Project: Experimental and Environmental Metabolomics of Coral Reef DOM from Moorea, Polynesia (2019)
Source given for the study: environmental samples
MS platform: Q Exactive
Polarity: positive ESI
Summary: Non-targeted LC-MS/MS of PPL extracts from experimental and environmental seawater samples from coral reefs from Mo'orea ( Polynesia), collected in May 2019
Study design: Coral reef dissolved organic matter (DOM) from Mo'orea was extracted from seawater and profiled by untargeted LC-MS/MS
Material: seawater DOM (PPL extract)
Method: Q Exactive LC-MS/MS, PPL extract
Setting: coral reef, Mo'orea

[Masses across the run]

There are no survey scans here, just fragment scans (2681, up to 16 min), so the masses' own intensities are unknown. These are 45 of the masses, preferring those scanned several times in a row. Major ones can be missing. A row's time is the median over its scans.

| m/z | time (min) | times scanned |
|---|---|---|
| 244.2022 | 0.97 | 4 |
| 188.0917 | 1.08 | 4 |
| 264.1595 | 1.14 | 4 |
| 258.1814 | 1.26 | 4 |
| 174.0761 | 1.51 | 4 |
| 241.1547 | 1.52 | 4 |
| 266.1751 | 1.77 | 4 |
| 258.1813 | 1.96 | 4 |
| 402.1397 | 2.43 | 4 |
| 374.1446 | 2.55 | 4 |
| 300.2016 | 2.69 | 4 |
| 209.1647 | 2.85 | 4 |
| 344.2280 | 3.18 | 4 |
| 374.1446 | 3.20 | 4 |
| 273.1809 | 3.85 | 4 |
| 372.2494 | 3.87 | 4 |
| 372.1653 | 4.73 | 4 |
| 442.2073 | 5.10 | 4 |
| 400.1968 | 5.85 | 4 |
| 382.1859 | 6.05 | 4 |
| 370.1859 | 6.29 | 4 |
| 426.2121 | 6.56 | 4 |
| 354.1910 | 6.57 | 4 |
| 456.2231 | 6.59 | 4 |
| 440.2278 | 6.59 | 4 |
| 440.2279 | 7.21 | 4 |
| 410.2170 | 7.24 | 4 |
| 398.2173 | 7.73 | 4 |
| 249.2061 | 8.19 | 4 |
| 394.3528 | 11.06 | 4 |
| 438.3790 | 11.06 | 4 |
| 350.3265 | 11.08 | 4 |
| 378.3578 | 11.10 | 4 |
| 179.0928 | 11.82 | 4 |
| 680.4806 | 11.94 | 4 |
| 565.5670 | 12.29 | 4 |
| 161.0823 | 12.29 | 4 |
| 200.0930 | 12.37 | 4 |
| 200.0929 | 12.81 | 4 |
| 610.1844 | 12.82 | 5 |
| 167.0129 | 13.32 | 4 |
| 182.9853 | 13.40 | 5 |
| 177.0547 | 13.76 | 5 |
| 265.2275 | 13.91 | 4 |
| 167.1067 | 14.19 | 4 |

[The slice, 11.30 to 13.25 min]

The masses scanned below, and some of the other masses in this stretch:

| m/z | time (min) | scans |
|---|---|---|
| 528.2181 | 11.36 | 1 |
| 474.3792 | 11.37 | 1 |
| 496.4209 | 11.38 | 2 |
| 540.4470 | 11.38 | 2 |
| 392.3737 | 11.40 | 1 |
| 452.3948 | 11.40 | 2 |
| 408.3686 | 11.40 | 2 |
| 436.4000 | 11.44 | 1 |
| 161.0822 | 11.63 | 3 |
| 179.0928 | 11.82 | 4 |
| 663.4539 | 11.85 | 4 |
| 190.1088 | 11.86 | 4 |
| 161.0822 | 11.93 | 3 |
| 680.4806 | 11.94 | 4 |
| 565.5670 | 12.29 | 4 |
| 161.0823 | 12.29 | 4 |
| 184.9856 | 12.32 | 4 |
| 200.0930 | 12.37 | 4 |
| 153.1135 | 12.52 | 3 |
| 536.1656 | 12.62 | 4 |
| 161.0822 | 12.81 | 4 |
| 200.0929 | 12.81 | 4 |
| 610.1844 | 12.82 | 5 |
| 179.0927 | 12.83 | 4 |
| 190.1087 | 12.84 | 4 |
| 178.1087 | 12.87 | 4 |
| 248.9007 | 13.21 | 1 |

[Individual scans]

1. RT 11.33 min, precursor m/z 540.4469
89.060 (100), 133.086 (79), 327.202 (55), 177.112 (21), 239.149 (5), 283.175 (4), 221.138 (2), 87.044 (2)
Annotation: [M+NH4]+ of C28H58O8; a weak lead is CCCCCCCCCCCCCCOCCOCCOCCOCCOCCOCCOCCO or something close to it. Class: Organooxygen compounds.
Peak assignments:
239.149 C10H23O6+
283.175 C12H27O7+
327.202 C14H31O8+

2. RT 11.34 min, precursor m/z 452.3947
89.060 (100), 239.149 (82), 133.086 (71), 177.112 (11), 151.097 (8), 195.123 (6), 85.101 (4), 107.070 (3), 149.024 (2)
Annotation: [M+NH4]+ of C24H50O6; probably CCCCCCCCCCCCCCOCCOCCOCCOCCOCCO or a near isomer.
Peak assignments:
85.101 C6H13+
151.097 C6H15O4+
195.123 C8H19O5+
239.149 C10H23O6+

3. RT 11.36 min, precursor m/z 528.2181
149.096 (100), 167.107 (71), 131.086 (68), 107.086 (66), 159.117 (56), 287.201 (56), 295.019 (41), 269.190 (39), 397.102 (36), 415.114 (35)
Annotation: Small ions: 167.107 C10H15O2+, 159.117 C12H15+, 149.096 C10H13O+, 131.086 C10H11+, 107.086 C8H11+. No formula scored well. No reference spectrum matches.

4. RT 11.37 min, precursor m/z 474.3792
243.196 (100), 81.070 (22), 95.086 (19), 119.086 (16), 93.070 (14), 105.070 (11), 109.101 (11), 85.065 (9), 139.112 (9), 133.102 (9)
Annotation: Ion formula probably C26H52NO6+. This scan alone may not settle the call.
Peak assignments:
81.070 C6H9+
85.065 C5H9O+
93.070 C7H9+
95.086 C7H11+
105.070 C8H9+
109.101 C8H13+
119.086 C9H11+
133.102 C10H13+
139.112 C9H15O+
243.196 C14H27O3+

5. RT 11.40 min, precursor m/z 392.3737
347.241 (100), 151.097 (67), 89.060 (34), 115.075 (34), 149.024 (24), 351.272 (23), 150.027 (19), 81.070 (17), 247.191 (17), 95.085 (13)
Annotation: C22H50NO4+; most likely C22H46O4 as [M+NH4]+. No structure assigned.
Peak assignments:
81.070 C6H9+
95.085 C7H11+
115.075 C6H11O2+
151.097 C6H15O4+
Structure candidates for C22H46O4 [M+NH4]+, most likely first:
2-[2-(2-hexadecoxyethoxy)ethoxy]ethanol, CCCCCCCCCCCCCCCCOCCOCCOCCO, p=0.46
none of these, p=0.54

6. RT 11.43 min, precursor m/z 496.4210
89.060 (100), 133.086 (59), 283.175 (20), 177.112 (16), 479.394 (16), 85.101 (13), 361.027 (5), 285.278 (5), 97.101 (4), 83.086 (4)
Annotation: C26H58NO7+; most likely C26H54O7 as [M+NH4]+. No structure assigned.
Peak assignments:
85.101 C6H13+
97.101 C7H13+
283.175 C12H27O7+
479.394 C26H55O7+ loss of NH3

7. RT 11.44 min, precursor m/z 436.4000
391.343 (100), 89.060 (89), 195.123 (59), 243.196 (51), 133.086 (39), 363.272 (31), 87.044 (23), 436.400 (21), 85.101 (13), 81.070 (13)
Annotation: [M+NH4]+ of C24H50O5; a weak lead is 2-[2-[2-(2-hexadecoxyethoxy)ethoxy]ethoxy]ethanol, CCCCCCCCCCCCCCCCOCCOCCOCCOCCO or something close to it.
Peak assignments:
81.070 C6H9+
85.101 C6H13+
87.044 C4H7O2+
195.123 C8H19O5+
391.343 C22H47O5+ loss of C2H7N
436.400 C24H54NO5+ (precursor)

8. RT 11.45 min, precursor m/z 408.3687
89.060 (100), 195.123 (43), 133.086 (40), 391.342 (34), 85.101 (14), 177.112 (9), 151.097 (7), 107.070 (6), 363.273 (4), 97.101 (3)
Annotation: [M+NH4]+ of C22H46O5; a weak lead is 2-[2-[2-(2-tetradecoxyethoxy)ethoxy]ethoxy]ethanol, CCCCCCCCCCCCCCOCCOCCOCCOCCO or something close to it. Class: Organooxygen compounds.
Peak assignments:
85.101 C6H13+
107.070 C4H11O3+
151.097 C6H15O4+
195.123 C8H19O5+
391.342 C22H47O5+ loss of NH3

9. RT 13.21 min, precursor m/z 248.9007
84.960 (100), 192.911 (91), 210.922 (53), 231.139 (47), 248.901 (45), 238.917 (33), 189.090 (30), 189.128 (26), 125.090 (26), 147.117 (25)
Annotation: No formula scored well. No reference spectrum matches.

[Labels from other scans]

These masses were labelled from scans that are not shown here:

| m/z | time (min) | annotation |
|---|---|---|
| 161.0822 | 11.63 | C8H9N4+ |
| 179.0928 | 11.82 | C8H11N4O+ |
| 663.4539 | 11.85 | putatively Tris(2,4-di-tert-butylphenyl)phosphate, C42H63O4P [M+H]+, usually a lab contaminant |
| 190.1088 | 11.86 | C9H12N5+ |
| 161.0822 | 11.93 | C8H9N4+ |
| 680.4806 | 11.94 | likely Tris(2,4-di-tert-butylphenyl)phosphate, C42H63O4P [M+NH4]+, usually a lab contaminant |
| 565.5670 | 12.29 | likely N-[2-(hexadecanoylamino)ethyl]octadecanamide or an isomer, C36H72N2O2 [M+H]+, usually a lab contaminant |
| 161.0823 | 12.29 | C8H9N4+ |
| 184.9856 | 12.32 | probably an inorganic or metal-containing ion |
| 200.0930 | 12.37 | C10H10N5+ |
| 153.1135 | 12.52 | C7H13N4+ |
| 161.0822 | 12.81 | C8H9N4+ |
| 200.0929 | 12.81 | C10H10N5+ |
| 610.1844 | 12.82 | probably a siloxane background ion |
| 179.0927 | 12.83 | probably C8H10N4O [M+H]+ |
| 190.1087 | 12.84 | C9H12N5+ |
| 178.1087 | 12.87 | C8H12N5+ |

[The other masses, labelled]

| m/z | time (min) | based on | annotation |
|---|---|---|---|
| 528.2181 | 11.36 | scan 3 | unknown |
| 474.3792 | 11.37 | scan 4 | tentatively C26H52NO6+ |
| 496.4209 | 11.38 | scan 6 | probably C26H54O7 [M+NH4]+, in a PEG-type series, so probably a contaminant |
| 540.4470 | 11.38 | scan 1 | tentatively CCCCCCCCCCCCCCOCCOCCOCCOCCOCCOCCOCCO or an isomer, C28H58O8 [M+NH4]+, usually a lab contaminant |
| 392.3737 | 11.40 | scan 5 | probably C22H46O4 [M+NH4]+ |
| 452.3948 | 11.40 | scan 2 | likely CCCCCCCCCCCCCCOCCOCCOCCOCCOCCO or an isomer, C24H50O6 [M+NH4]+, usually a lab contaminant |
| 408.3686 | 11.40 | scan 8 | tentatively 2-[2-[2-(2-tetradecoxyethoxy)ethoxy]ethoxy]ethanol or an isomer, C22H46O5 [M+NH4]+, usually a lab contaminant |
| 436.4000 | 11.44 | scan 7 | tentatively 2-[2-[2-(2-hexadecoxyethoxy)ethoxy]ethoxy]ethanol or an isomer, C24H50O5 [M+NH4]+, usually a lab contaminant |
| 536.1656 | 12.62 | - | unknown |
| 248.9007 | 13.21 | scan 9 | unknown |